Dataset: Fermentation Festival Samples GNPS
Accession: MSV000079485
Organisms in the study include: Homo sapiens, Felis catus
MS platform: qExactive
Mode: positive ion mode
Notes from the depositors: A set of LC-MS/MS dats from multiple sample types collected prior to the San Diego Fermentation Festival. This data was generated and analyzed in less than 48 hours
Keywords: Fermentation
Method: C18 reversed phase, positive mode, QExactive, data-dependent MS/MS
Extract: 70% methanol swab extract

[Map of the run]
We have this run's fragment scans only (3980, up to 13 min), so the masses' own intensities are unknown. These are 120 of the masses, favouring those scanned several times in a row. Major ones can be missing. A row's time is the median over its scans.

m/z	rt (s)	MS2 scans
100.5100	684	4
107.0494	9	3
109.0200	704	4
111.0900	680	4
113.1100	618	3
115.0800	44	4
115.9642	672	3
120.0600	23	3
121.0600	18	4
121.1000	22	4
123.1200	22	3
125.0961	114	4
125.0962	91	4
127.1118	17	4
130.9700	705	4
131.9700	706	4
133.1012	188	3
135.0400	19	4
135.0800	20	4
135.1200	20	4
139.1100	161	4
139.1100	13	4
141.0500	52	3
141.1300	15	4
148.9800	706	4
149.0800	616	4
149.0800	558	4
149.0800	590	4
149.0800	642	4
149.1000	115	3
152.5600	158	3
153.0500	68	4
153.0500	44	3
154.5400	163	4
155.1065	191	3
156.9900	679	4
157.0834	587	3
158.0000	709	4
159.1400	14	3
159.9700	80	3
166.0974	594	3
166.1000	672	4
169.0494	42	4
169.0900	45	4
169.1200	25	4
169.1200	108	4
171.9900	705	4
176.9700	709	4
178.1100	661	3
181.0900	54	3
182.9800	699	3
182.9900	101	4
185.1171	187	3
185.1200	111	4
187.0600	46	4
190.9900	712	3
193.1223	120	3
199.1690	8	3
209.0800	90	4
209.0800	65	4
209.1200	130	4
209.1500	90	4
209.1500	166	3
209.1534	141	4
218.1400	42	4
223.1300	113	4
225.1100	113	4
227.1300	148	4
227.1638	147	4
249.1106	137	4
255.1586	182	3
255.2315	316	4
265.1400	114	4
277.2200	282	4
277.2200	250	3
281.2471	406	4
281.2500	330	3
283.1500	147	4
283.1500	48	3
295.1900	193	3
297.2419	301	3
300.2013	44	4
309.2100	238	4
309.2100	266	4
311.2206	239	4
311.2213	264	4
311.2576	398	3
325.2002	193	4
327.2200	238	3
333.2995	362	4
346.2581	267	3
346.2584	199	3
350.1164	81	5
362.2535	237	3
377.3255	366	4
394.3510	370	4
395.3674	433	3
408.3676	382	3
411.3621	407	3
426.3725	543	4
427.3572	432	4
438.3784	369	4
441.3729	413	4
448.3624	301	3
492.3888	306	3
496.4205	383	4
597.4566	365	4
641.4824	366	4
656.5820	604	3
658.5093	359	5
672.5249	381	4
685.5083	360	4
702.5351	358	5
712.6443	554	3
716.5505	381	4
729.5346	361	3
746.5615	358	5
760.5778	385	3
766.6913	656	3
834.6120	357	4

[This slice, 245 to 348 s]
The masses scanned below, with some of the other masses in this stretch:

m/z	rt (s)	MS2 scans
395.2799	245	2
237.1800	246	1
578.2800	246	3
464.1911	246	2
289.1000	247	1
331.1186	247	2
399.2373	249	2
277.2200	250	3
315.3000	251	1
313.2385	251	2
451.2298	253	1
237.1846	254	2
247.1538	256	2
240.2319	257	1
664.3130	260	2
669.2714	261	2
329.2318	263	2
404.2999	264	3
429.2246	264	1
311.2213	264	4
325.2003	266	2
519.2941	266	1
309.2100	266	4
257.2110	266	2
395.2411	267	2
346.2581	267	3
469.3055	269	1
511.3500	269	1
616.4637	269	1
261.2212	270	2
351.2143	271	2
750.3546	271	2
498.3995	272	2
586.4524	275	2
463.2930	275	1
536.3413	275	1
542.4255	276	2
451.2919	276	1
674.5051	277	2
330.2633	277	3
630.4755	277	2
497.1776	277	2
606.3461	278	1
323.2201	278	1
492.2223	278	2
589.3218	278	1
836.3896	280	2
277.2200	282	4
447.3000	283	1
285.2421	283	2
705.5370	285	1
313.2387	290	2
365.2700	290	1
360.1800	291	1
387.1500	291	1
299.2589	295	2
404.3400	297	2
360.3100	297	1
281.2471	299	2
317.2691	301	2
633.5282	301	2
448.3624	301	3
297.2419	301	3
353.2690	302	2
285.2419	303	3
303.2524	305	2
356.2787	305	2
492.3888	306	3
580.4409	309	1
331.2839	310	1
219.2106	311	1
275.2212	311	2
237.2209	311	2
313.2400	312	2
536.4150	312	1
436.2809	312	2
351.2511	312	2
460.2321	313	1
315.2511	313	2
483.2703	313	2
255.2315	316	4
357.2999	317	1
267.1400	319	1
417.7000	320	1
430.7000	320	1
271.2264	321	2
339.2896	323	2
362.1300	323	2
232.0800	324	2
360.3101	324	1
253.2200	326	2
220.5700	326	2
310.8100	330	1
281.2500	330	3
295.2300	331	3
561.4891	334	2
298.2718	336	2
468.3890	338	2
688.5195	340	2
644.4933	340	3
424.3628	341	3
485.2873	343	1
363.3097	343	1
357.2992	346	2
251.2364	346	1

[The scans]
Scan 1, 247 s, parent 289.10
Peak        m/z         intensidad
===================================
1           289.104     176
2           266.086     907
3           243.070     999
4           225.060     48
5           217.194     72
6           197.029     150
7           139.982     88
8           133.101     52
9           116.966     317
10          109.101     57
Fragments with one fitting formula: 133.101 C10H13+, 109.101 C8H13+. No formula scored well. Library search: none.

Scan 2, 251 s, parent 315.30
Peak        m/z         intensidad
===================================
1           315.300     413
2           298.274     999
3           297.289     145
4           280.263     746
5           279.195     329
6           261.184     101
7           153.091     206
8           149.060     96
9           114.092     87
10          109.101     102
Fragments with one fitting formula: 114.092 C6H12NO+, 109.101 C8H13+. No formula scored well. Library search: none.

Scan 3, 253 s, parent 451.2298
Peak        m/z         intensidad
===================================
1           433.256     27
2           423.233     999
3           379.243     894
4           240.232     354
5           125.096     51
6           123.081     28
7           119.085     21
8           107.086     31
Fragments with one fitting formula: 125.096 C8H13O+. No formula scored well. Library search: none.

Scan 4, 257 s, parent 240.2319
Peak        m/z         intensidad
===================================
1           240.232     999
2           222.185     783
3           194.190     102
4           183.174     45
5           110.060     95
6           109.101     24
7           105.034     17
No formula scored well. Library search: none.

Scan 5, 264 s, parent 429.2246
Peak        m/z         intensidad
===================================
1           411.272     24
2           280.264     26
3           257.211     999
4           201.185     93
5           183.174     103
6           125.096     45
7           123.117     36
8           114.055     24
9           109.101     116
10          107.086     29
Fragments with one fitting formula: 109.101 C8H13+. No formula scored well. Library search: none.

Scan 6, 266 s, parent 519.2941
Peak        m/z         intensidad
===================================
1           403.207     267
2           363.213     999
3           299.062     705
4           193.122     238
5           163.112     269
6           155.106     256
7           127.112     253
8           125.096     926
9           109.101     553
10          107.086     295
Fragments with one fitting formula: 163.112 C11H15O+, 127.112 C8H15O+, 125.096 C8H13O+, 109.101 C8H13+, 107.086 C8H11+. No formula scored well. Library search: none.

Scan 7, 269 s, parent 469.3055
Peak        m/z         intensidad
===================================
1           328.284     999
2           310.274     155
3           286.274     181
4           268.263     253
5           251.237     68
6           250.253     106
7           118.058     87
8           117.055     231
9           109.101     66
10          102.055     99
Fragments with one fitting formula: 117.055 C5H9O3+, 109.101 C8H13+, 102.055 C4H8NO2+. No formula scored well. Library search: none.

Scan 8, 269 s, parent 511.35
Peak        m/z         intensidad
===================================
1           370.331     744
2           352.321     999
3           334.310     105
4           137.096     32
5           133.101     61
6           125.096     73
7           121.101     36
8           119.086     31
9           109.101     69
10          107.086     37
Fragments with one fitting formula: 133.101 C10H13+, 125.096 C8H13O+, 109.101 C8H13+. No formula scored well. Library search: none.

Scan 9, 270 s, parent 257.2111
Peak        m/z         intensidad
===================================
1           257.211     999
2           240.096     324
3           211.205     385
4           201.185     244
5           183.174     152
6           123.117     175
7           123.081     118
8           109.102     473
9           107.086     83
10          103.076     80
Fragments with one fitting formula: 123.117 C9H15+, 109.102 C8H13+, 103.076 C5H11O2+. No formula scored well. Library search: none.

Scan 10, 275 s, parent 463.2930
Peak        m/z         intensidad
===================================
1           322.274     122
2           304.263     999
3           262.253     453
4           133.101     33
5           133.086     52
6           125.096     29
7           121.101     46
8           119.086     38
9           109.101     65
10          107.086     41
Fragments with one fitting formula: 133.086 C6H13O3+, 109.101 C8H13+. No formula scored well. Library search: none.

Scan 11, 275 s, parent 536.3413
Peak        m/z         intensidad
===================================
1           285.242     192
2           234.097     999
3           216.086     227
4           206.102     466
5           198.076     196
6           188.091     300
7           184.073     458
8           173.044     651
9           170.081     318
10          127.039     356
Fragments with one fitting formula: 127.039 C6H7O3+. No formula scored well. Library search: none.

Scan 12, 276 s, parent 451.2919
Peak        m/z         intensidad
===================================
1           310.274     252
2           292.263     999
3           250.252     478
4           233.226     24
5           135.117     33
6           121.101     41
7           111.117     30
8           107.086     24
No formula scored well. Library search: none.

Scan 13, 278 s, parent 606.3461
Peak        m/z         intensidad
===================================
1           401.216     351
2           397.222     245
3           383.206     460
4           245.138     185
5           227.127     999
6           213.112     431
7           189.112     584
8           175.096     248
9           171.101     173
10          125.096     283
Fragments with one fitting formula: 125.096 C8H13O+. No formula scored well. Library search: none.

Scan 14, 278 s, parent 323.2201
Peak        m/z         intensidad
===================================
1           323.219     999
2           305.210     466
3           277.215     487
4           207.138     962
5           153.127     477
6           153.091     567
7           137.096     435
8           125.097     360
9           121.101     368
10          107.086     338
Fragments with one fitting formula: 153.127 C10H17O+, 137.096 C9H13O+, 125.097 C8H13O+, 107.086 C8H11+. No formula scored well. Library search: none.

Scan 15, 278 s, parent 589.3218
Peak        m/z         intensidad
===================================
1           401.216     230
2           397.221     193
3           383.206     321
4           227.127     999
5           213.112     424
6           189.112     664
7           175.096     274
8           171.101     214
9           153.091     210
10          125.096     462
Fragments with one fitting formula: 125.096 C8H13O+. No formula scored well. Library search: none.

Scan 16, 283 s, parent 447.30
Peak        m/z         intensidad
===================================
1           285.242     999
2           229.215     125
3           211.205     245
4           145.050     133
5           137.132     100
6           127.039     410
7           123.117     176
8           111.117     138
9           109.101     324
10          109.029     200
Fragments with one fitting formula: 137.132 C10H17+, 127.039 C6H7O3+, 123.117 C9H15+, 111.117 C8H15+, 109.101 C8H13+, 109.029 C6H5O2+. No formula scored well. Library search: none.

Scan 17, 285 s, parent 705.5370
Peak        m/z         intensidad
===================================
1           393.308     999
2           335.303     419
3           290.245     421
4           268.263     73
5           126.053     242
No formula scored well. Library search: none.

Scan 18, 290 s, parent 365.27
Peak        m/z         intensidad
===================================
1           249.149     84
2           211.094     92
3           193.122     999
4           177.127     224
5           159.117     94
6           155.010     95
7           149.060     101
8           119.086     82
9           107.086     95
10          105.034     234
Fragments with one fitting formula: 159.117 C12H15+, 119.086 C9H11+, 107.086 C8H11+. No formula scored well. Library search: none.

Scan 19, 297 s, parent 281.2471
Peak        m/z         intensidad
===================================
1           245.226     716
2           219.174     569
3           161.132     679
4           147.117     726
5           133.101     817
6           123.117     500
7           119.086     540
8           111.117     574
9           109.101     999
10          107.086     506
Tentative: FA 18:2 (C18H32O2, [M+H]+).
Fragment ions: m/z 107.086 C8H11+; m/z 109.101 C8H13+; m/z 111.117 C8H15+; m/z 119.086 C9H11+; m/z 123.117 C9H15+; m/z 133.101 C10H13+; m/z 147.117 C11H15+; m/z 245.226 C18H29+

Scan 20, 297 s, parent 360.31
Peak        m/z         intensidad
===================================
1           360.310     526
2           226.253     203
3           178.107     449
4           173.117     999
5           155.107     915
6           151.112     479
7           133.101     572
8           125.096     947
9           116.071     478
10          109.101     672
Fragments with one fitting formula: 173.117 C9H17O3+, 151.112 C10H15O+, 133.101 C10H13+, 125.096 C8H13O+, 116.071 C5H10NO2+, 109.101 C8H13+. No formula scored well. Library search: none.

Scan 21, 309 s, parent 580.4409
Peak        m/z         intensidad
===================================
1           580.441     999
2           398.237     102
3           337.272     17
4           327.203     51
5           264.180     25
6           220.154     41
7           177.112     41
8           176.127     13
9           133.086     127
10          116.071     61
Fragments with one fitting formula: 116.071 C5H10NO2+. No formula scored well. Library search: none.

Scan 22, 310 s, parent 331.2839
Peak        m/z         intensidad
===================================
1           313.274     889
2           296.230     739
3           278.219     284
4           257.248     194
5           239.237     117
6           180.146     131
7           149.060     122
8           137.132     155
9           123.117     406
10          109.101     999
Fragments with one fitting formula: 123.117 C9H15+, 109.101 C8H13+. No formula scored well. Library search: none.

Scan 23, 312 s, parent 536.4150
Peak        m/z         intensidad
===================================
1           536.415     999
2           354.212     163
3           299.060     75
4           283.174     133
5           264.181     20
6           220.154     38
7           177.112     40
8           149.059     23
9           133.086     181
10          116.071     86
Fragments with one fitting formula: 116.071 C5H10NO2+. No formula scored well. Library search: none.

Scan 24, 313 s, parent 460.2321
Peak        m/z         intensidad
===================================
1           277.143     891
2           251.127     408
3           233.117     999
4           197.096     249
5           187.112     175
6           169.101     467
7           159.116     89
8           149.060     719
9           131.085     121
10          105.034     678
Fragments with one fitting formula: 169.101 C13H13+, 159.116 C12H15+, 131.085 C10H11+. No formula scored well. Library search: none.

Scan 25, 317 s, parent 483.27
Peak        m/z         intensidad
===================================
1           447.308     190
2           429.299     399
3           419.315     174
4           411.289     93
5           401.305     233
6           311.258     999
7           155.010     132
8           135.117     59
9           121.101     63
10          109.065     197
Fragments with one fitting formula: 135.117 C10H15+, 109.065 C7H9O+. No formula scored well. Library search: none.

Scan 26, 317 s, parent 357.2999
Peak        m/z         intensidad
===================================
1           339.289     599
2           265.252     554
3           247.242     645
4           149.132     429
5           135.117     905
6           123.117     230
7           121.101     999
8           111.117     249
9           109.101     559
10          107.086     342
Level 3: C21H40O4 | [M+H]+ | MG 18:1 or isomer.
Fragment ions: m/z 107.086 C8H11+; m/z 109.101 C8H13+; m/z 111.117 C8H15+; m/z 123.117 C9H15+; m/z 135.117 C10H15+; m/z 149.132 C11H17+; m/z 247.242 C18H31+; m/z 265.252 C18H33O+; m/z 339.289 C21H39O3+

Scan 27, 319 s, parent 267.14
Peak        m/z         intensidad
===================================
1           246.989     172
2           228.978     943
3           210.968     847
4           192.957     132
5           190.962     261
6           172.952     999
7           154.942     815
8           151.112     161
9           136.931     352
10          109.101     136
Fragments with one fitting formula: 109.101 C8H13+. No formula scored well. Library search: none.

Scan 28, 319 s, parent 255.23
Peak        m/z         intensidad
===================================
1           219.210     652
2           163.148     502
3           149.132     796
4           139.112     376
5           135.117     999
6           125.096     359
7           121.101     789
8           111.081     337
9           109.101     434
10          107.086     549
[M+H]+ of C16H30O2. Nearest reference: FA 16:1; the fit is partial. Double-bond position and branching are not determined. Compound class: fatty acid.
Fragment ions: m/z 107.086 C8H11+; m/z 109.101 C8H13+; m/z 111.081 C7H11O+; m/z 125.096 C8H13O+; m/z 135.117 C10H15+; m/z 139.112 C9H15O+

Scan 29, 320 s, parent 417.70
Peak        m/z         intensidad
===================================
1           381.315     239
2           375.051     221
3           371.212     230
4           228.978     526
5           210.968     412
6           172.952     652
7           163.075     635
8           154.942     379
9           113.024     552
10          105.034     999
Fragments with one fitting formula: 113.024 C5H5O3+. No formula scored well. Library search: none.

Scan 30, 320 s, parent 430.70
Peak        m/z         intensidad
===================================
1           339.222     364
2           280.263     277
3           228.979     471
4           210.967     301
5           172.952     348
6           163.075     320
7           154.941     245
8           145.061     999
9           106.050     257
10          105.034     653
Fragments with one fitting formula: 145.061 C5H9N2O3+, 106.050 C3H8NO3+. No formula scored well. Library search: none.

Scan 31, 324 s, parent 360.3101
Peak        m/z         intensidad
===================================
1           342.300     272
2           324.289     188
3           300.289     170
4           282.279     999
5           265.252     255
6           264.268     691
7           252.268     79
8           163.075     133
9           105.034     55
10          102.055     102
[M+H]+ of C20H41NO4. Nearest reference: Cer 20:0;O3; the fit is partial. Belongs to ceramide.
Fragment ions: m/z 102.055 C4H8NO2+; m/z 252.268 C17H34N+; m/z 264.268 C18H34N+; m/z 265.252 C18H33O+; m/z 282.279 C18H36NO+; m/z 300.289 C18H38NO2+; m/z 324.289 C20H38NO2+; m/z 342.300 C20H40NO3+

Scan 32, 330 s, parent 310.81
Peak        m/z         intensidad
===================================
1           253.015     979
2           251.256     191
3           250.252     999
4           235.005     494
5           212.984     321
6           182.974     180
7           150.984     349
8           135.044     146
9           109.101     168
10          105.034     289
Fragments with one fitting formula: 109.101 C8H13+. No formula scored well. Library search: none.

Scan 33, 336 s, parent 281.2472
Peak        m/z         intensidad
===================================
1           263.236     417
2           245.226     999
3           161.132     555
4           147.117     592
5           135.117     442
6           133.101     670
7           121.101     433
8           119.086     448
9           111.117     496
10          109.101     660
C18H32O2, [M+H]+: FA 18:2 or an isomer (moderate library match).
Fragment ions: m/z 109.101 C8H13+; m/z 111.117 C8H15+; m/z 119.086 C9H11+; m/z 133.101 C10H13+; m/z 135.117 C10H15+; m/z 147.117 C11H15+; m/z 245.226 C18H29+; m/z 263.236 C18H31O+

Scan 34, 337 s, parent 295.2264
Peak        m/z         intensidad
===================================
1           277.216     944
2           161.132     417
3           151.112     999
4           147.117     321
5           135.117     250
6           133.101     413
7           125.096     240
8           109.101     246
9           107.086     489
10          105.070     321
[M+H]+ of C18H30O3. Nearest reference: FA 18:3;O; the fit is partial. Belongs to fatty acid.
Fragment ions: m/z 105.070 C8H9+; m/z 107.086 C8H11+; m/z 109.101 C8H13+; m/z 133.101 C10H13+; m/z 135.117 C10H15+; m/z 147.117 C11H15+; m/z 151.112 C10H15O+; m/z 161.132 C12H17+; m/z 277.216 C18H29O2+

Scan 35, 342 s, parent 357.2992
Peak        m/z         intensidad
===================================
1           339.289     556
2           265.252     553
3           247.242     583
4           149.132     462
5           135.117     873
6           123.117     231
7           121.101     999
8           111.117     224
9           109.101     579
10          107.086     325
Tentative: MG 18:1 (C21H40O4, [M+H]+). Double-bond position and branching are not determined.
Fragment ions: m/z 107.086 C8H11+; m/z 109.101 C8H13+; m/z 111.117 C8H15+; m/z 123.117 C9H15+; m/z 135.117 C10H15+; m/z 149.132 C11H17+; m/z 247.242 C18H31+; m/z 265.252 C18H33O+; m/z 339.289 C21H39O3+

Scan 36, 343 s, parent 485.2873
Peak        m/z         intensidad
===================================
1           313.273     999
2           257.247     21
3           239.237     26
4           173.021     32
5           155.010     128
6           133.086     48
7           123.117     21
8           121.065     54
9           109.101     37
Tentative: LPG 16:0 (C22H45O9P, [M+H]+).
Fragment ions: m/z 109.101 C8H13+; m/z 155.010 C3H8O5P+; m/z 173.021 C3H10O6P+; m/z 239.237 C16H31O+; m/z 257.247 C16H33O2+; m/z 313.273 C19H37O3+

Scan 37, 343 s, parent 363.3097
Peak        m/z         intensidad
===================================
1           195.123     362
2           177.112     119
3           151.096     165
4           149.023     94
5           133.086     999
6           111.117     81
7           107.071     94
[M+H]+, C20H42O5, CCCCCCCCCCCCOCCOCCOCCOCCO, 3,6,9,12-Tetraoxatetracosan-1-ol [level 2] The spectrum does not place double bonds or branches.
Fragment ions: m/z 151.096 C6H15O4+; m/z 195.123 C8H19O5+

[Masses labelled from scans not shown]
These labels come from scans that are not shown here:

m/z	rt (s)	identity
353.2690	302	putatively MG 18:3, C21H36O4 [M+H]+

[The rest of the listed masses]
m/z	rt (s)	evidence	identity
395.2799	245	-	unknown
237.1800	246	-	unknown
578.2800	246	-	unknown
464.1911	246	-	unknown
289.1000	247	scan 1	unknown
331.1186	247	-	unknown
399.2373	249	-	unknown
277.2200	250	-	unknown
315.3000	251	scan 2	unknown
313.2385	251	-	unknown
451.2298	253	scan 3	unknown
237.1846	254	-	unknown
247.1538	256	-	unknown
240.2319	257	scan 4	unknown
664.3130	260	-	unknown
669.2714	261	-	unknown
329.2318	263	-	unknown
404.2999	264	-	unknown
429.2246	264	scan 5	unknown
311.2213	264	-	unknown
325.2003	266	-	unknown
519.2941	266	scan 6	unknown
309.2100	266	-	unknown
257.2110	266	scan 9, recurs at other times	unknown (perhaps background, or a peak's tail)
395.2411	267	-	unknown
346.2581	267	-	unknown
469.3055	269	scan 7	unknown
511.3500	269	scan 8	unknown
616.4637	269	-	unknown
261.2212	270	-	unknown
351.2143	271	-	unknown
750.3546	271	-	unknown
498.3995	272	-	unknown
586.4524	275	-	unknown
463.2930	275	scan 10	unknown
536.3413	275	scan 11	unknown
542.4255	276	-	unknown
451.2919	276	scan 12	unknown
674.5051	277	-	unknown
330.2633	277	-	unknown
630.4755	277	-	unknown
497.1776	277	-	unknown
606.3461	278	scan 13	unknown
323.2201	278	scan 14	unknown
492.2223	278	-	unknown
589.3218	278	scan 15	unknown
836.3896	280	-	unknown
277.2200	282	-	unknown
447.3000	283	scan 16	unknown
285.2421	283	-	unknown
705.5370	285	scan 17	unknown
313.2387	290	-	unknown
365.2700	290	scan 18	unknown
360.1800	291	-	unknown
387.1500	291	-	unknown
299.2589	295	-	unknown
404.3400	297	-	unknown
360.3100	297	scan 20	unknown
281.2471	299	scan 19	tentatively FA 18:2 or an isomer, C18H32O2 [M+H]+
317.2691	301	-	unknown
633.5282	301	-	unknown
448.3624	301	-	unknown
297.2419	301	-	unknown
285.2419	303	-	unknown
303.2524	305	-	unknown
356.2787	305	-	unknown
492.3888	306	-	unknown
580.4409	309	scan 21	unknown
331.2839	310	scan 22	unknown
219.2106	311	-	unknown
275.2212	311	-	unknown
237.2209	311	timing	probably [M+H-H2O]+ of the molecule that gives 255.2315 (tentatively FA 16:1 or an isomer)
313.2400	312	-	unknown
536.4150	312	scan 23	unknown
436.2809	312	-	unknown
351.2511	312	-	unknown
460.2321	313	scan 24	unknown
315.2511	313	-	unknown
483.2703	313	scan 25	unknown
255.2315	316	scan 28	tentatively FA 16:1 or an isomer, C16H30O2 [M+H]+
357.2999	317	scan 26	tentatively MG 18:1 or an isomer, C21H40O4 [M+H]+
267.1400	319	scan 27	unknown
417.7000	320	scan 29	unknown
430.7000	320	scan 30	unknown
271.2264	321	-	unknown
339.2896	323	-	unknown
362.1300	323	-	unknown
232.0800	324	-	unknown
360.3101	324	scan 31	tentatively Cer 20:0;O3 or an isomer, C20H41NO4 [M+H]+
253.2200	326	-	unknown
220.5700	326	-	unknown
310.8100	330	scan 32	unknown
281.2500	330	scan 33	tentatively FA 18:2 or an isomer, C18H32O2 [M+H]+
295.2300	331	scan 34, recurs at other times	tentatively FA 18:3;O or an isomer, C18H30O3 [M+H]+ (perhaps background, or a peak's tail)
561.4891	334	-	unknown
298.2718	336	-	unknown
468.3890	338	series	likely a PEG-type polymer or detergent, one of a series 44.026 Da apart in neutral mass
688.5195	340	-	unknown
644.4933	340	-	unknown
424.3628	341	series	likely a PEG-type polymer or detergent, one of a series 44.026 Da apart in neutral mass
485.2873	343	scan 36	tentatively LPG 16:0 or an isomer, C22H45O9P [M+H]+
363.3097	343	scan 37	putatively 3,6,9,12-Tetraoxatetracosan-1-ol or an isomer, C20H42O5 [M+H]+, usually a lab contaminant
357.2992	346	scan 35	tentatively MG 18:1 or an isomer, C21H40O4 [M+H]+
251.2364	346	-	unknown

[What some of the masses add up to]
- At 316 s, 2 masses probably come from one molecule, tentatively FA 16:1 or an isomer (C16H30O2): 255.2315 [M+H]+ and 237.2209 [M+H-H2O]+.